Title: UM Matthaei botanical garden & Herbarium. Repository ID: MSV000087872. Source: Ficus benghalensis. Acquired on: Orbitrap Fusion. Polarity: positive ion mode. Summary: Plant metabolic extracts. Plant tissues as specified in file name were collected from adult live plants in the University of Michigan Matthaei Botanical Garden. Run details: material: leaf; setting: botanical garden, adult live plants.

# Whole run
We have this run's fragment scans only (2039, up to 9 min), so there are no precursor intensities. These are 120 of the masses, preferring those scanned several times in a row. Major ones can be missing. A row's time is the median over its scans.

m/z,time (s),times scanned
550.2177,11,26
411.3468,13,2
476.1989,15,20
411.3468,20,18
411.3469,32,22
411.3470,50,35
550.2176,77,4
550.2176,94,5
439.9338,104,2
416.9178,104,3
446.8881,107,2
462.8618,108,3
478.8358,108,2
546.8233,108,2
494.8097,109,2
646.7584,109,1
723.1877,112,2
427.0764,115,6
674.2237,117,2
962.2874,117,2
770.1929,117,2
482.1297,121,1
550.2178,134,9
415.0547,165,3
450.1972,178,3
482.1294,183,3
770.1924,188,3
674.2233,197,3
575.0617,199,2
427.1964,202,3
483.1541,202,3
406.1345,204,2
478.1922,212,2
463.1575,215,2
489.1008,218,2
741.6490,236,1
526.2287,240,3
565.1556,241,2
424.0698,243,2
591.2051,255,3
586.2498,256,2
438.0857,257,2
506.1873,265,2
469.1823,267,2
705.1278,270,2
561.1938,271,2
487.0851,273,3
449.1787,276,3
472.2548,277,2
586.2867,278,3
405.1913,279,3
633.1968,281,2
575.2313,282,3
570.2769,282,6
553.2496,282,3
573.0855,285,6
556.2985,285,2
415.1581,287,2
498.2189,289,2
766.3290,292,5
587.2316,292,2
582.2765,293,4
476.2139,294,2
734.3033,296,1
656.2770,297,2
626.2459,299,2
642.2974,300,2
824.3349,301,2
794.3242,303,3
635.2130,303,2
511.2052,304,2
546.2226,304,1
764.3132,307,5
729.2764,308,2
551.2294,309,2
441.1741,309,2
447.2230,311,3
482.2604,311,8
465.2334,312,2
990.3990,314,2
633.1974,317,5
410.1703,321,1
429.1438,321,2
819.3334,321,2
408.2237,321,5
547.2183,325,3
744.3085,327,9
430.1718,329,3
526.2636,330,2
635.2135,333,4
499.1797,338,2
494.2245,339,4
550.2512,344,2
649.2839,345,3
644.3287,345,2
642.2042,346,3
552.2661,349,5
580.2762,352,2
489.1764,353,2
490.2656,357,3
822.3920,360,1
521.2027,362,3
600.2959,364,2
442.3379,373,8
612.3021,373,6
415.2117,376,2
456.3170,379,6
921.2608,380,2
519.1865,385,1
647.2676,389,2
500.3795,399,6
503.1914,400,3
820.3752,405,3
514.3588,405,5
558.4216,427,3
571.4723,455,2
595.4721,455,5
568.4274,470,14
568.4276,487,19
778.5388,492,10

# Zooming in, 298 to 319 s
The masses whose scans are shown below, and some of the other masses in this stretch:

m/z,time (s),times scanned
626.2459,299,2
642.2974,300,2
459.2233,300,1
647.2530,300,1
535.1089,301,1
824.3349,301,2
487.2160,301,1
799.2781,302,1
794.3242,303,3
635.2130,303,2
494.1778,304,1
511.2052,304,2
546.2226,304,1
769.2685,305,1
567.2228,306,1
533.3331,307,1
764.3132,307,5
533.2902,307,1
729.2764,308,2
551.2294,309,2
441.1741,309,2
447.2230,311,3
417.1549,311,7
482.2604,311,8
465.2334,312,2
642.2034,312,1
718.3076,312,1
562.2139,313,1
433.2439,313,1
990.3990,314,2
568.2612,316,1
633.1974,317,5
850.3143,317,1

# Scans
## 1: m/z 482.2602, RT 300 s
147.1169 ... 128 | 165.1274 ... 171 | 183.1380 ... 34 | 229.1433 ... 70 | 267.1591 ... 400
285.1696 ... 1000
C21H40NO11+; most likely C21H36O11 as [M+NH4]+. No structure assigned. (p = 0.93).
Fragment ions:
- 147.1169: C11H15+
- 165.1274: C11H17O+
- 229.1433: C12H21O4+
- 285.1696: C15H25O5+ (loss of C6H15NO6)

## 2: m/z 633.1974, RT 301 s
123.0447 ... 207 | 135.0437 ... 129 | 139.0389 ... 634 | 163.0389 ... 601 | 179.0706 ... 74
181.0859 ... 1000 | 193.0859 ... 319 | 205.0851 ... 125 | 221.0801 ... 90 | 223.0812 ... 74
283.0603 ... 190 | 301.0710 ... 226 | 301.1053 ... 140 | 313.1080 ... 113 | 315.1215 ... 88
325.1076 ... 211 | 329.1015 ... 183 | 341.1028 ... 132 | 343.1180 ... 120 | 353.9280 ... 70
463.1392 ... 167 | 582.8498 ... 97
C34H33O12+; most likely C34H32O12 as [M+H]+. No structure assigned. (p = 0.96).
Fragment ions:
- 123.0447: C7H7O2+
- 135.0437: C8H7O2+
- 139.0389: C7H7O3+
- 163.0389: C9H7O3+
- 179.0706: C10H11O3+
- 181.0859: C10H13O3+
- 193.0859: C11H13O3+
- 223.0812: C8H15O7+
- 283.0603: C16H11O5+
- 301.0710: C16H13O6+
- 313.1080: C18H17O5+
- 325.1076: C19H17O5+
- 329.1015: C18H17O6+
- 341.1028: C19H17O6+
- 343.1180: C19H19O6+
- 463.1392: C26H23O8+ (loss of C8H10O4)

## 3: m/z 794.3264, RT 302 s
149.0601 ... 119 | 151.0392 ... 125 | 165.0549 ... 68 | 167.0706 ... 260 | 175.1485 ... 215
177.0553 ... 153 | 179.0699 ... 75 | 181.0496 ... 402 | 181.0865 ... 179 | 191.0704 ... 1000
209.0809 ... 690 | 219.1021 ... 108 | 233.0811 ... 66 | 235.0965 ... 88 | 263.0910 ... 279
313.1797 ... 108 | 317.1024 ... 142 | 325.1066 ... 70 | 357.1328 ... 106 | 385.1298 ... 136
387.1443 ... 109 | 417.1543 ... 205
[M+NH4]+ of C38H48O17; a weak lead is COc1cc(C(O)C(CO)Oc2c(OC)cc(C3OC(c4cc(OC)c(O)c(OC)c4)C4COCC34)cc2OC)ccc1OC1OC(CO)C(O)C(O)C1O or something close to it. (p = 0.52). Likely class: Lignan glycosides.
Fragment ions:
- 149.0601: C9H9O2+
- 151.0392: C8H7O3+
- 165.0549: C9H9O3+
- 167.0706: C9H11O3+
- 175.1485: C13H19+
- 177.0553: C10H9O3+
- 179.0699: C10H11O3+
- 181.0496: C9H9O4+
- 181.0865: C10H13O3+
- 191.0704: C11H11O3+
- 209.0809: C11H13O4+
- 219.1021: C13H15O3+
- 233.0811: C13H13O4+
- 235.0965: C13H15O4+
- 263.0910: C14H15O5+
- 313.1797: C20H25O3+
- 317.1024: C17H17O6+
- 325.1066: C19H17O5+
- 357.1328: C20H21O6+
- 385.1298: C21H21O7+
- 387.1443: C21H23O7+
- 417.1543: C22H25O8+

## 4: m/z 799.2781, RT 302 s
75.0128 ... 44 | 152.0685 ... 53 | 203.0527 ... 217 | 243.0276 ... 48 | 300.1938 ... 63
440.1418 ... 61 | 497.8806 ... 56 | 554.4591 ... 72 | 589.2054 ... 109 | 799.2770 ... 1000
Comes out with scan 3, and the two masses fit one molecule, C38H48O17, as [M+NH4]+ there and [M+Na]+ here. So this ion is probably C38H48NaO17+.
Ranked candidates for C38H48O17 [M+Na]+:
- COc1cc(C2Oc3c(OC)cc(C=CCO)cc3C2CO)cc(OC)c1OC(CO)C(O)c1cc(OC)c(OC2OC(CO)C(O)C(O)C2O)c(OC)c1 (in silico) 0.06
- COc1cc(C2OCC3C(c4cc(OC)c(OC(CO)C(O)c5cc(OC)c(OC6OC(CO)C(O)C(O)C6O)c(OC)c5)c(OC)c4)OCC23)ccc1O (in silico) 0.05
- other 0.89
Fragment ions:
- 203.0527: C6H12NaO6+
- 243.0276: C11H8NaO5+
- 589.2054: C31H34NaO10+
- 799.2770: C38H48NaO17+ precursor

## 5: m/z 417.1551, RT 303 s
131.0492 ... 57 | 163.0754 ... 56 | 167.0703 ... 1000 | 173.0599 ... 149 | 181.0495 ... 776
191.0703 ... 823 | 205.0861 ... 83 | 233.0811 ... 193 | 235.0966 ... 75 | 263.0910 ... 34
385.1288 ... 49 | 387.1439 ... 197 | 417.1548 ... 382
The ion is C22H25O8+. (p = 1.00). Likely class: Furanoid lignans.
Fragment ions:
- 131.0492: C9H7O+
- 163.0754: C10H11O2+
- 167.0703: C9H11O3+
- 173.0599: C11H9O2+
- 181.0495: C9H9O4+
- 191.0703: C11H11O3+
- 205.0861: C12H13O3+
- 233.0811: C13H13O4+ (loss of C9H12O4)
- 235.0966: C13H15O4+ (loss of C9H10O4)
- 385.1288: C21H21O7+ (loss of CH4O)
- 387.1439: C21H23O7+ (loss of CH2O)
- 417.1548: C22H25O8+ precursor

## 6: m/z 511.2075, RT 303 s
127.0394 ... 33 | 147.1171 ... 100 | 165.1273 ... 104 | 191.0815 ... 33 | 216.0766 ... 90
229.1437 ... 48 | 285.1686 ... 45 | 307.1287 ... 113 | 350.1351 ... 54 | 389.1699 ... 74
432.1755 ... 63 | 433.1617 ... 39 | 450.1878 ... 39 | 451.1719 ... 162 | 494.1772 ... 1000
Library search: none. No confident formula. Small ions: 165.1273 C11H17O+, 147.1171 C11H15+.

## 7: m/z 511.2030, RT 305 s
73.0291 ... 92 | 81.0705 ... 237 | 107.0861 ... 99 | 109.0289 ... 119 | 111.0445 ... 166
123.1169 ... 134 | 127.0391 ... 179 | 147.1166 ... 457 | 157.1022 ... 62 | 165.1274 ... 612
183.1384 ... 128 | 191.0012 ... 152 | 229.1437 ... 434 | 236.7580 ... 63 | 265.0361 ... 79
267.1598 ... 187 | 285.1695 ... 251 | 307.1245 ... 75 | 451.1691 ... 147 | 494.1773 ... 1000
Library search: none. Formula candidates: C22H31N4O10+ 0.55. If C22H31N4O10+: assigned product ions: 494.1773 C22H28N3O10+, 307.1245 C10H19N4O7+, 285.1695 C15H25O5+, 267.1598 C15H23O4+, 229.1437 C12H21O4+, 183.1384 C11H19O2+, 165.1274 C11H17O+, 157.1022 C12H13+, 147.1166 C11H15+, 127.0391 C6H7O3+, 123.1169 C9H15+, 111.0445 C6H7O2+, 109.0289 C6H5O2+, 107.0861 C8H11+, 81.0705 C6H9+, 73.0291 C3H5O2+. Mass differences fit NH3 to 494.1773.

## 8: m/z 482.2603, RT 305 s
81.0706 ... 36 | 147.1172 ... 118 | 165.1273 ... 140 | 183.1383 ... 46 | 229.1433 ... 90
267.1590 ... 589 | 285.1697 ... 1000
C21H40NO11+; most likely C21H36O11 as [M+NH4]+. No structure assigned. (p = 0.93).
Fragment ions:
- 147.1172: C11H15+
- 165.1273: C11H17O+
- 183.1383: C11H19O2+
- 229.1433: C12H21O4+
- 285.1697: C15H25O5+ (loss of C6H15NO6)

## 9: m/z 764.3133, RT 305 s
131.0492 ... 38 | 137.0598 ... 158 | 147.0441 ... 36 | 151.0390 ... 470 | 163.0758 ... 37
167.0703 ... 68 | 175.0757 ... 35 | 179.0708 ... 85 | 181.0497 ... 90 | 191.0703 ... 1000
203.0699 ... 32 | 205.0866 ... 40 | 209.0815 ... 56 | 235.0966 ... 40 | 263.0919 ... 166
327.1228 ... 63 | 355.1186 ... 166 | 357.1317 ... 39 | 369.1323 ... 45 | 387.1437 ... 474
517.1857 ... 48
[M+NH4]+ of C37H46O16; a weak lead is COc1cc(C2OC(c3cc(OC)c(OC(CO)C(O)c4ccc(OC5OC(CO)C(O)C(O)C5O)c(OC)c4)c(OC)c3)C3COCC23)ccc1O or something close to it. (p = 0.52). Likely class: Lignan glycosides.
Fragment ions:
- 137.0598: C8H9O2+
- 151.0390: C8H7O3+
- 167.0703: C9H11O3+
- 179.0708: C10H11O3+
- 181.0497: C9H9O4+
- 191.0703: C11H11O3+
- 205.0866: C12H13O3+
- 209.0815: C11H13O4+
- 235.0966: C13H15O4+
- 263.0919: C14H15O5+
- 327.1228: C19H19O5+
- 355.1186: C20H19O6+
- 387.1437: C21H23O7+

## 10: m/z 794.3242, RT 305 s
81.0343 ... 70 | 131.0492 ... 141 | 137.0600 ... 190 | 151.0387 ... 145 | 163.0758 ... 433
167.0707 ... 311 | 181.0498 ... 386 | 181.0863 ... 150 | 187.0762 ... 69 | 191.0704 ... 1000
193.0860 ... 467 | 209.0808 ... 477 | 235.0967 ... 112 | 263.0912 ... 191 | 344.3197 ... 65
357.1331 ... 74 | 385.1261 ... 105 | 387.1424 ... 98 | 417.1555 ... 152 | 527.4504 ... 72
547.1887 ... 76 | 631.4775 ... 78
[M+NH4]+ of C38H48O17; a weak lead is COc1cc(C(O)C(CO)Oc2c(OC)cc(C3OC(c4cc(OC)c(O)c(OC)c4)C4COCC34)cc2OC)ccc1OC1OC(CO)C(O)C(O)C1O or something close to it. (p = 0.51). Likely class: Lignan glycosides.
Fragment ions:
- 81.0343: C5H5O+
- 131.0492: C9H7O+
- 137.0600: C8H9O2+
- 151.0387: C8H7O3+
- 163.0758: C10H11O2+
- 167.0707: C9H11O3+
- 181.0498: C9H9O4+
- 181.0863: C10H13O3+
- 187.0762: C12H11O2+
- 191.0704: C11H11O3+
- 193.0860: C11H13O3+
- 209.0808: C11H13O4+
- 235.0967: C13H15O4+
- 263.0912: C14H15O5+
- 357.1331: C20H21O6+
- 417.1555: C22H25O8+
- 547.1887: C20H35O17+

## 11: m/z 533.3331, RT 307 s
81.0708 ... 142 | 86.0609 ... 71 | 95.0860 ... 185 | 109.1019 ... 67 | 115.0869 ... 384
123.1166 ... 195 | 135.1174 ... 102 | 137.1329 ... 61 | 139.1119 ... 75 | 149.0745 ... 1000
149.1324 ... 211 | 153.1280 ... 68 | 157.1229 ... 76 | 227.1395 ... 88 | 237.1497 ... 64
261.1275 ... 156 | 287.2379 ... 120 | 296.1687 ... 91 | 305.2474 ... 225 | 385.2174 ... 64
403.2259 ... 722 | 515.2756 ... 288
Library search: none. No confident formula. Small ions: 157.1229 C9H17O2+, 153.1280 C10H17O+, 149.1324 C11H17+, 139.1119 C9H15O+, 137.1329 C10H17+, 135.1174 C10H15+, 123.1166 C9H15+, 115.0869 C5H11N2O+, 95.0860 C7H11+.

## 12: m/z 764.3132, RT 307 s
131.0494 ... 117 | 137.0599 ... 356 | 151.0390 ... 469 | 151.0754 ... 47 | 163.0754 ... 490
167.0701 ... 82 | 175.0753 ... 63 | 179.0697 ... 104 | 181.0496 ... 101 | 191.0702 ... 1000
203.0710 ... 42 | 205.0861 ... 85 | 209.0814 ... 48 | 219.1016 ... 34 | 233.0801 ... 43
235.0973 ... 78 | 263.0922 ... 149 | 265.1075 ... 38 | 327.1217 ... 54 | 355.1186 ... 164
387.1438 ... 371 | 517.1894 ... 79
C37H50NO16+; most likely C37H46O16 as [M+NH4]+. No structure assigned. (p = 1.00). Likely class: Lignan glycosides.
Fragment ions:
- 131.0494: C9H7O+
- 137.0599: C8H9O2+
- 151.0390: C8H7O3+
- 151.0754: C9H11O2+
- 163.0754: C10H11O2+
- 167.0701: C9H11O3+
- 175.0753: C11H11O2+
- 179.0697: C10H11O3+
- 181.0496: C9H9O4+
- 191.0702: C11H11O3+
- 203.0710: C12H11O3+
- 205.0861: C12H13O3+
- 209.0814: C11H13O4+
- 235.0973: C13H15O4+
- 263.0922: C14H15O5+
- 355.1186: C20H19O6+
- 387.1438: C21H23O7+

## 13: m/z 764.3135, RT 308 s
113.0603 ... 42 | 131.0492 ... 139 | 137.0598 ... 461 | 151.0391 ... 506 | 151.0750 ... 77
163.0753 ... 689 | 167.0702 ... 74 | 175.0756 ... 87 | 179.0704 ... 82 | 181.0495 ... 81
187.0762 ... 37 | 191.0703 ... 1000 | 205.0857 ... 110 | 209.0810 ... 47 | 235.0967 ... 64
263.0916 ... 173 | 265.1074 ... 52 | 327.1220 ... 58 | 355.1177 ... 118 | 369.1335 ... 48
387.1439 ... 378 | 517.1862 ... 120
C37H50NO16+; most likely C37H46O16 as [M+NH4]+. No structure assigned. (p = 1.00). Likely class: Lignan glycosides.
Fragment ions:
- 113.0603: C6H9O2+
- 131.0492: C9H7O+
- 137.0598: C8H9O2+
- 151.0391: C8H7O3+
- 151.0750: C9H11O2+
- 163.0753: C10H11O2+
- 167.0702: C9H11O3+
- 175.0756: C11H11O2+
- 179.0704: C10H11O3+
- 181.0495: C9H9O4+
- 191.0703: C11H11O3+
- 205.0857: C12H13O3+
- 209.0810: C11H13O4+
- 235.0967: C13H15O4+
- 263.0916: C14H15O5+
- 265.1074: C14H17O5+
- 355.1177: C20H19O6+
- 369.1335: C21H21O6+
- 387.1439: C21H23O7+

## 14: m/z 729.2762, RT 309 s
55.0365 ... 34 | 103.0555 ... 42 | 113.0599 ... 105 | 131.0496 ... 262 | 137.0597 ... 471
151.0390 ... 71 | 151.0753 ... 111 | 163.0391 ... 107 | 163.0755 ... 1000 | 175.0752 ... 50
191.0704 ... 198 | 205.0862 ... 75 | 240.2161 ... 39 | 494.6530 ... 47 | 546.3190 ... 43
Comes out with scan 9, and together they fit one molecule, C37H46O16, as [M+NH4]+ there and [M+H-H2O]+ here. The ion is then C37H45O15+.
Fragment ions:
- 113.0599: C6H9O2+
- 131.0496: C9H7O+
- 137.0597: C8H9O2+
- 151.0390: C8H7O3+
- 151.0753: C9H11O2+
- 163.0391: C9H7O3+
- 163.0755: C10H11O2+
- 175.0752: C11H11O2+
- 191.0704: C11H11O3+
- 205.0862: C12H13O3+

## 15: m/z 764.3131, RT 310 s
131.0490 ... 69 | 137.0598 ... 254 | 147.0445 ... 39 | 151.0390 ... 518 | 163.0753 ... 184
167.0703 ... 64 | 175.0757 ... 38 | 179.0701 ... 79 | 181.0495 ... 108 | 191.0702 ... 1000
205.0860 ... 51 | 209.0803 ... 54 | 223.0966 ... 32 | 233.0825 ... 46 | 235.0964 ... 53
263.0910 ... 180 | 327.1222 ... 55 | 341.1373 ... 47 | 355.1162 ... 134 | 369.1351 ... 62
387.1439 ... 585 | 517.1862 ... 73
[M+NH4]+ of C37H46O16; a weak lead is COc1cc(C2OC(c3cc(OC)c(OC(CO)C(O)c4ccc(OC5OC(CO)C(O)C(O)C5O)c(OC)c4)c(OC)c3)C3COCC23)ccc1O or something close to it. (p = 0.52).
Fragment ions:
- 131.0490: C9H7O+
- 137.0598: C8H9O2+
- 151.0390: C8H7O3+
- 163.0753: C10H11O2+
- 167.0703: C9H11O3+
- 179.0701: C10H11O3+
- 181.0495: C9H9O4+
- 191.0702: C11H11O3+
- 205.0860: C12H13O3+
- 209.0803: C11H13O4+
- 235.0964: C13H15O4+
- 263.0910: C14H15O5+
- 327.1222: C19H19O5+
- 387.1439: C21H23O7+

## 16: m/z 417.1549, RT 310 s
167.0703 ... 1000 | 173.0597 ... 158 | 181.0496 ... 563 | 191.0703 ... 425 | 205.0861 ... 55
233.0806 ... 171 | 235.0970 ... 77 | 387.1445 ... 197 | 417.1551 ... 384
The ion is C22H25O8+. (p = 1.00). Likely class: Furanoid lignans.
Fragment ions:
- 167.0703: C9H11O3+
- 173.0597: C11H9O2+
- 181.0496: C9H9O4+
- 191.0703: C11H11O3+
- 205.0861: C12H13O3+
- 233.0806: C13H13O4+ (loss of C9H12O4)
- 235.0970: C13H15O4+ (loss of C9H10O4)
- 387.1445: C21H23O7+ (loss of CH2O)
- 417.1551: C22H25O8+ precursor

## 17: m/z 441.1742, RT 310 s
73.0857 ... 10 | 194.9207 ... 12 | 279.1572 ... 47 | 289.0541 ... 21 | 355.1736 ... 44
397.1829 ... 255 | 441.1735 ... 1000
C19H30NaO10+; most likely C19H30O10 as [M+Na]+. No structure assigned. (p = 0.97).
Fragment ions:
- 279.1572: C14H24NaO4+ (loss of C5H6O6)
- 289.0541: C9H14NaO9+ (loss of C10H16O)
- 355.1736: C16H28NaO7+ (loss of C3H2O3)
- 397.1829: C18H30NaO8+ (loss of CO2)
- 441.1735: C19H30NaO10+ precursor

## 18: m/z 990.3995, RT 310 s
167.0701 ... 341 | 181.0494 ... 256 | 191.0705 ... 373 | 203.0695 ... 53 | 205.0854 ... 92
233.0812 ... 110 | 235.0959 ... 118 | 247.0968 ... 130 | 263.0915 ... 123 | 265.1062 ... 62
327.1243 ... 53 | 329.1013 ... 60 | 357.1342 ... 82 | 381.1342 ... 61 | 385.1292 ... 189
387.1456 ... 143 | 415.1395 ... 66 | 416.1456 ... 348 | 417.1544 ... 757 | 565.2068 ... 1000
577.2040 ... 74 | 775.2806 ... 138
C48H64NO21+; most likely C48H60O21 as [M+NH4]+. No structure assigned. (p = 0.93). Likely class: Lignan glycosides.
Fragment ions:
- 167.0701: C9H11O3+
- 181.0494: C9H9O4+
- 191.0705: C11H11O3+
- 205.0854: C12H13O3+
- 233.0812: C13H13O4+
- 235.0959: C13H15O4+
- 247.0968: C14H15O4+
- 263.0915: C14H15O5+
- 357.1342: C20H21O6+
- 381.1342: C22H21O6+
- 385.1292: C21H21O7+
- 415.1395: C22H23O8+
- 417.1544: C22H25O8+
- 565.2068: C31H33O10+
- 775.2806: C38H47O17+

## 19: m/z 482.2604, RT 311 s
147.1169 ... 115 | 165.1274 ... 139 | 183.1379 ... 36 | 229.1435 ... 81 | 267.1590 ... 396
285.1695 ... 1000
C21H40NO11+; most likely C21H36O11 as [M+NH4]+. No structure assigned. (p = 0.93).
Fragment ions:
- 147.1169: C11H15+
- 165.1274: C11H17O+
- 229.1435: C12H21O4+
- 285.1695: C15H25O5+ (loss of C6H15NO6)

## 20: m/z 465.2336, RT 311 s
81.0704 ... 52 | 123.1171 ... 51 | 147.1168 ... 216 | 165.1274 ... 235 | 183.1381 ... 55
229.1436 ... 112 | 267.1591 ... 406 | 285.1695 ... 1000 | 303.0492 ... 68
Comes out with scan 1, and together they fit one molecule, C21H36O11, as [M+NH4]+ there and [M+H]+ here. That would make the ion C21H37O11+.
Fragment ions:
- 81.0704: C6H9+
- 123.1171: C9H15+
- 147.1168: C11H15+
- 165.1274: C11H17O+
- 183.1381: C11H19O2+
- 229.1436: C12H21O4+
- 267.1591: C15H23O4+ (loss of C6H14O7)
- 285.1695: C15H25O5+ (loss of C6H12O6)

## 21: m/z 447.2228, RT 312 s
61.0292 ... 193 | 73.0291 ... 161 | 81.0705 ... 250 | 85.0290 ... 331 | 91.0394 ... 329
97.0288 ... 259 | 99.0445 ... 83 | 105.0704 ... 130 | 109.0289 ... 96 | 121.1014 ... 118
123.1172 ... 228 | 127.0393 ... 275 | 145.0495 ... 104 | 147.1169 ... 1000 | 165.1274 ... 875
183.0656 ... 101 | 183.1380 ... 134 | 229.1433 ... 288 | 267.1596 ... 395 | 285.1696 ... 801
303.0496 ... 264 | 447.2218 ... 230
The ion is C21H35O10+. (p = 0.99).
Fragment ions:
- 61.0292: C2H5O2+
- 73.0291: C3H5O2+
- 81.0705: C6H9+
- 85.0290: C4H5O2+
- 91.0394: C3H7O3+
- 97.0288: C5H5O2+
- 99.0445: C5H7O2+
- 105.0704: C8H9+
- 109.0289: C6H5O2+
- 121.1014: C9H13+
- 123.1172: C9H15+
- 127.0393: C6H7O3+
- 145.0495: C6H9O4+
- 147.1169: C11H15+
- 165.1274: C11H17O+
- 183.0656: C9H11O4+
- 183.1380: C11H19O2+
- 229.1433: C12H21O4+
- 267.1596: C15H23O4+ (loss of C6H12O6)
- 285.1696: C15H25O5+ (loss of C6H10O5)
- 447.2218: C21H35O10+ precursor

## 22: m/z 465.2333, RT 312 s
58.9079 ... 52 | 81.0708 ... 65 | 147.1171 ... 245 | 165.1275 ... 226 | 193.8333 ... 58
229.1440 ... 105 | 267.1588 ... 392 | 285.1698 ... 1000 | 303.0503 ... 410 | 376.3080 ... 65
This mass peaks at the same time as that of scan 1, and the two masses fit one molecule, C21H36O11, as [M+NH4]+ there and [M+H]+ here. The ion is then C21H37O11+.
Fragment ions:
- 81.0708: C6H9+
- 147.1171: C11H15+
- 165.1275: C11H17O+
- 229.1440: C12H21O4+
- 267.1588: C15H23O4+ (loss of C6H14O7)
- 285.1698: C15H25O5+ (loss of C6H12O6)

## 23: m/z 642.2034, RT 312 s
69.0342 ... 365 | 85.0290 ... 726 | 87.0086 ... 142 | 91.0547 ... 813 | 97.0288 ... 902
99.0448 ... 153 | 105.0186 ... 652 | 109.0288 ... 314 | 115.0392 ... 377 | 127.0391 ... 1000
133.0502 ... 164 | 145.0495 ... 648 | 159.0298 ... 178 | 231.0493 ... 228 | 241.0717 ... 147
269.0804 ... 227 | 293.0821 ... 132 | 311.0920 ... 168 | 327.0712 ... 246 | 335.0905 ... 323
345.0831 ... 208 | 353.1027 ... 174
C28H36NO16+; most likely C28H32O16 as [M+NH4]+. No structure assigned. (p = 0.86).
Fragment ions:
- 69.0342: C4H5O+
- 85.0290: C4H5O2+
- 87.0086: C3H3O3+
- 91.0547: C7H7+
- 97.0288: C5H5O2+
- 99.0448: C5H7O2+
- 105.0186: C3H5O4+
- 109.0288: C6H5O2+
- 115.0392: C5H7O3+
- 127.0391: C6H7O3+
- 133.0502: C5H9O4+
- 145.0495: C6H9O4+
- 159.0298: C6H7O5+
- 231.0493: C9H11O7+
- 241.0717: C11H13O6+
- 269.0804: C16H13O4+
- 293.0821: C18H13O4+
- 311.0920: C18H15O5+
- 327.0712: C14H15O9+
- 353.1027: C20H17O6+

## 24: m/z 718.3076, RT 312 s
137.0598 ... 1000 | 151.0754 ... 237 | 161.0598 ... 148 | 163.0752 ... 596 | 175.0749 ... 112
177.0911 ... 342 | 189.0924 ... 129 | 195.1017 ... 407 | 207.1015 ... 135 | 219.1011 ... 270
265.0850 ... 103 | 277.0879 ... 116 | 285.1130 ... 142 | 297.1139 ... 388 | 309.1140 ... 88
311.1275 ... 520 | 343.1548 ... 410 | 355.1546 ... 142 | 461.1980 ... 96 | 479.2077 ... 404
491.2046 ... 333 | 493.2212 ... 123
C36H48NO14+; most likely C36H44O14 as [M+NH4]+. No structure assigned. (p = 0.96).
Fragment ions:
- 137.0598: C8H9O2+
- 151.0754: C9H11O2+
- 161.0598: C10H9O2+
- 163.0752: C10H11O2+
- 175.0749: C11H11O2+
- 177.0911: C11H13O2+
- 195.1017: C11H15O3+
- 207.1015: C12H15O3+
- 219.1011: C13H15O3+
- 285.1130: C17H17O4+
- 311.1275: C19H19O4+
- 343.1548: C20H23O5+
- 355.1546: C21H23O5+
- 479.2077: C28H31O7+

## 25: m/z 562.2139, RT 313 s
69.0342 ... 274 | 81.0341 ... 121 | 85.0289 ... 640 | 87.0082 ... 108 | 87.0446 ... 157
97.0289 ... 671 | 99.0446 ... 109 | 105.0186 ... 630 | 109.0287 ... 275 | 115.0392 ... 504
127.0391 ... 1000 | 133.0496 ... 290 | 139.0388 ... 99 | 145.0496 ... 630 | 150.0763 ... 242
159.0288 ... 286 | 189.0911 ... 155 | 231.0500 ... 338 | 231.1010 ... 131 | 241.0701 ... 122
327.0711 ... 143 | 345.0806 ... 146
The ion is C24H36NO14+. (p = 0.99).
Fragment ions:
- 69.0342: C4H5O+
- 81.0341: C5H5O+
- 85.0289: C4H5O2+
- 87.0082: C3H3O3+
- 87.0446: C4H7O2+
- 97.0289: C5H5O2+
- 99.0446: C5H7O2+
- 105.0186: C3H5O4+
- 109.0287: C6H5O2+
- 115.0392: C5H7O3+
- 127.0391: C6H7O3+
- 133.0496: C5H9O4+
- 139.0388: C7H7O3+
- 145.0496: C6H9O4+
- 150.0763: C5H12NO4+
- 159.0288: C6H7O5+
- 189.0911: C12H13O2+
- 231.0500: C9H11O7+
- 231.1010: C14H15O3+
- 241.0701: C11H13O6+
- 327.0711: C14H15O9+

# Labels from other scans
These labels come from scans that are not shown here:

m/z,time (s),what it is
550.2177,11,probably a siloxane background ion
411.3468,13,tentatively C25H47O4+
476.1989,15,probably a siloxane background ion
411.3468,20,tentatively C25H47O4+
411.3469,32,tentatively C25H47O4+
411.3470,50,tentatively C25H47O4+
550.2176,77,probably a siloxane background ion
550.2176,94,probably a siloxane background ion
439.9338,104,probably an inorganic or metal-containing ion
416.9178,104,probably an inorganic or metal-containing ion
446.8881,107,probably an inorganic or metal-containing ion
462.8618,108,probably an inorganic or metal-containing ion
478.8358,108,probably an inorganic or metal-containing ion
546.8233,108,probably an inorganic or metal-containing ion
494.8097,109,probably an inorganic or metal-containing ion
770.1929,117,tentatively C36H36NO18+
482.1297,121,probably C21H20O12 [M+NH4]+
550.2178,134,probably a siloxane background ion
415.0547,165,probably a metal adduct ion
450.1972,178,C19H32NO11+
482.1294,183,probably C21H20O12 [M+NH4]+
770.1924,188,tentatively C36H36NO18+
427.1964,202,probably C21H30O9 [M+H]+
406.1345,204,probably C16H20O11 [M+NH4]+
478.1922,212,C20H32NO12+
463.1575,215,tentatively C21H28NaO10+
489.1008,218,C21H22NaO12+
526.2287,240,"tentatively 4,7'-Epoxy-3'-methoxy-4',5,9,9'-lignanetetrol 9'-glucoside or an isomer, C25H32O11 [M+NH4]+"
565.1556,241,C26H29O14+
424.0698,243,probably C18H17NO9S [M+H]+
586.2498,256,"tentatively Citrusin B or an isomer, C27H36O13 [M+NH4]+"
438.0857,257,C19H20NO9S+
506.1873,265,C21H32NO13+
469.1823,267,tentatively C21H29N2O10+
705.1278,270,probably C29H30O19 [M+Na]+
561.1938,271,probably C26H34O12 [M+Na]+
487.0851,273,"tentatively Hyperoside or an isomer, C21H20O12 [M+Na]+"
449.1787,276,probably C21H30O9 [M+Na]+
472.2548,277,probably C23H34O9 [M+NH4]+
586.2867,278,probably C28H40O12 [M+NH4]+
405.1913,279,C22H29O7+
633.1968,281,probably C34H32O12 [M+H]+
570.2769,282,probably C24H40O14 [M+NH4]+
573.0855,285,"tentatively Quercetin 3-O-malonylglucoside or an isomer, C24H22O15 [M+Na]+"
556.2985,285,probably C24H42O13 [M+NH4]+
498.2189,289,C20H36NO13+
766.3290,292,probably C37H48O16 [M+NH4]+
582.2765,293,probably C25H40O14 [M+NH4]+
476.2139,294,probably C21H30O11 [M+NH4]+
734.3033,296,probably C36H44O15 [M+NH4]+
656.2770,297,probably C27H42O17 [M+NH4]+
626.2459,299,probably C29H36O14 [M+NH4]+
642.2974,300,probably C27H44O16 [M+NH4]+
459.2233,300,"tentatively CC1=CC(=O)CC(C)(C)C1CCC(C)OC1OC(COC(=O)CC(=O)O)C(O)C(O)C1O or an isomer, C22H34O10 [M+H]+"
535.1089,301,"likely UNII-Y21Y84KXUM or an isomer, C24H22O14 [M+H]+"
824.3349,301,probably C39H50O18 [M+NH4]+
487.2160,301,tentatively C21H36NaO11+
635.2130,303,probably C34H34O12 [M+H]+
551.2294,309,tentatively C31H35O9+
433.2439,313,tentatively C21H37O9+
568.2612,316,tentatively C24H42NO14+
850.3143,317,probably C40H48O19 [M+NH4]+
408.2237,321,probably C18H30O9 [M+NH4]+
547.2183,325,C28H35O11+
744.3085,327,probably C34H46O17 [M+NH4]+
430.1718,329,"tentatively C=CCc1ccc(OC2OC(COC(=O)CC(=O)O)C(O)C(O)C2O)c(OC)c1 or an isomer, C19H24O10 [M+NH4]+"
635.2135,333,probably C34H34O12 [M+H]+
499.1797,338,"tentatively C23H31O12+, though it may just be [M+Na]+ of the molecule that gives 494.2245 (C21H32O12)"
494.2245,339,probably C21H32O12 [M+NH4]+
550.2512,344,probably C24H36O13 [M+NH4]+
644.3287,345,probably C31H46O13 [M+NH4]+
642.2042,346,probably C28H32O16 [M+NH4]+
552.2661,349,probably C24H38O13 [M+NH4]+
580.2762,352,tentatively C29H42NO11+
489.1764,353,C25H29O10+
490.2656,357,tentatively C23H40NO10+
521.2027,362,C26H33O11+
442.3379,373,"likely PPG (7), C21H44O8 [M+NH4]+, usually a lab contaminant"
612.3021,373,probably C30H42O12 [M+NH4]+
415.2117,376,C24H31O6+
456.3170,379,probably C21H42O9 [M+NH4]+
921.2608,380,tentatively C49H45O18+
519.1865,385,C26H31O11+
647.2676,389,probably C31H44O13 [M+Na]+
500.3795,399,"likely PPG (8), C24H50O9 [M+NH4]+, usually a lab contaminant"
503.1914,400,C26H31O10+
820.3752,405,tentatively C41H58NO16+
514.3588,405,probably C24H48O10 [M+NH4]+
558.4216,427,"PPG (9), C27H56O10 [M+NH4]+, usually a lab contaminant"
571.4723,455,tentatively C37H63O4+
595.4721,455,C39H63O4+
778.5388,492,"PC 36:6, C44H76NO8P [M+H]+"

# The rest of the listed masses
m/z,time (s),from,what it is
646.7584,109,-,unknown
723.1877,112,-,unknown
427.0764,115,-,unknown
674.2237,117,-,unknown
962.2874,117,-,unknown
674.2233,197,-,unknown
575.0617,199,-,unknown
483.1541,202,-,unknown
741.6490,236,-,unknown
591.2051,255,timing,probably [M+Na]+ of the molecule that gives 586.2498 (tentatively Citrusin B or an isomer)
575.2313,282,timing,probably [M+Na]+ of the molecule that gives 570.2769 (C24H40O14)
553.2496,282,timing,probably [M+H]+ of the molecule that gives 570.2769 (C24H40O14)
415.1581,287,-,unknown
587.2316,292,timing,probably [M+Na]+ of the molecule that gives 582.2765 (C25H40O14)
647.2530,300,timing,probably [M+Na]+ of the molecule that gives 642.2974 (C27H44O16)
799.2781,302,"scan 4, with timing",probably [M+Na]+ of the molecule that gives 794.3242 (C38H48O17)
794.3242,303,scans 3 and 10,"tentatively COc1cc(C(O)C(CO)Oc2c(OC)cc(C3OC(c4cc(OC)c(O)c(OC)c4)C4COCC34)cc2OC)ccc1OC1OC(CO)C(O)C(O)C1O or an isomer, C38H48O17 [M+NH4]+"
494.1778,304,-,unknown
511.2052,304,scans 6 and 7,unknown
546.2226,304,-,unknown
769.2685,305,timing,probably [M+Na]+ of the molecule that gives 764.3132 (C37H46O16)
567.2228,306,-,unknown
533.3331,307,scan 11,unknown
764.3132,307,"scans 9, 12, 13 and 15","tentatively COc1cc(C2OC(c3cc(OC)c(OC(CO)C(O)c4ccc(OC5OC(CO)C(O)C(O)C5O)c(OC)c4)c(OC)c3)C3COCC23)ccc1O or an isomer, C37H46O16 [M+NH4]+"
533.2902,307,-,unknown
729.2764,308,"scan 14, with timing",probably [M+H-H2O]+ of the molecule that gives 764.3132 (C37H46O16)
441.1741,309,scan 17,probably C19H30O10 [M+Na]+
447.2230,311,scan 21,C21H35O10+
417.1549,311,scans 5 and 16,C22H25O8+
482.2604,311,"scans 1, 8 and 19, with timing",probably [M+NH4]+ of the molecule that gives 465.2334 (C21H36O11)
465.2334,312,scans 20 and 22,probably C21H36O11 [M+H]+
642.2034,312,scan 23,probably C28H32O16 [M+NH4]+
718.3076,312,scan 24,probably C36H44O14 [M+NH4]+
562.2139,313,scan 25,C24H36NO14+
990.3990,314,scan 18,probably C48H60O21 [M+NH4]+
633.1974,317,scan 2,probably C34H32O12 [M+H]+
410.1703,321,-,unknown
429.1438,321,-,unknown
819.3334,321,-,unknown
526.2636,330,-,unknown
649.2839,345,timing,probably [M+Na]+ of the molecule that gives 644.3287 (C31H46O13)
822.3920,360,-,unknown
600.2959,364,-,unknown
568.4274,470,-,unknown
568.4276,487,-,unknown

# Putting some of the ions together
- At 256 s, 2 masses probably come from one molecule, tentatively Citrusin B or an isomer (C27H36O13): 586.2498 [M+NH4]+ and 591.2051 [M+Na]+.
- At 282 s, 3 masses probably come from one molecule, C24H40O14: 570.2769 [M+NH4]+, 553.2496 [M+H]+ and 575.2313 [M+Na]+.
- At 293 s, 2 masses probably come from one molecule, C25H40O14: 582.2765 [M+NH4]+ and 587.2316 [M+Na]+.
- At 300 s, 2 masses probably come from one molecule, C27H44O16: 642.2974 [M+NH4]+ and 647.2530 [M+Na]+.
- At 303 s, 2 masses probably come from one molecule, tentatively COc1cc(C(O)C(CO)Oc2c(OC)cc(C3OC(c4cc(OC)c(O)c(OC)c4)C4COCC34)cc2OC)ccc1OC1OC(CO)C(O)C(O)C1O or an isomer (C38H48O17): 794.3242 [M+NH4]+ and 799.2781 [M+Na]+.
- At 307 s, 3 masses probably come from one molecule, tentatively COc1cc(C2OC(c3cc(OC)c(OC(CO)C(O)c4ccc(OC5OC(CO)C(O)C(O)C5O)c(OC)c4)c(OC)c3)C3COCC23)ccc1O or an isomer (C37H46O16): 764.3132 [M+NH4]+, 769.2685 [M+Na]+ and 729.2764 [M+H-H2O]+.
- At 312 s, 2 masses probably come from one molecule, C21H36O11: 465.2334 [M+H]+ and 482.2604 [M+NH4]+.
- At 345 s, 2 masses probably come from one molecule, C31H46O13: 644.3287 [M+NH4]+ and 649.2839 [M+Na]+.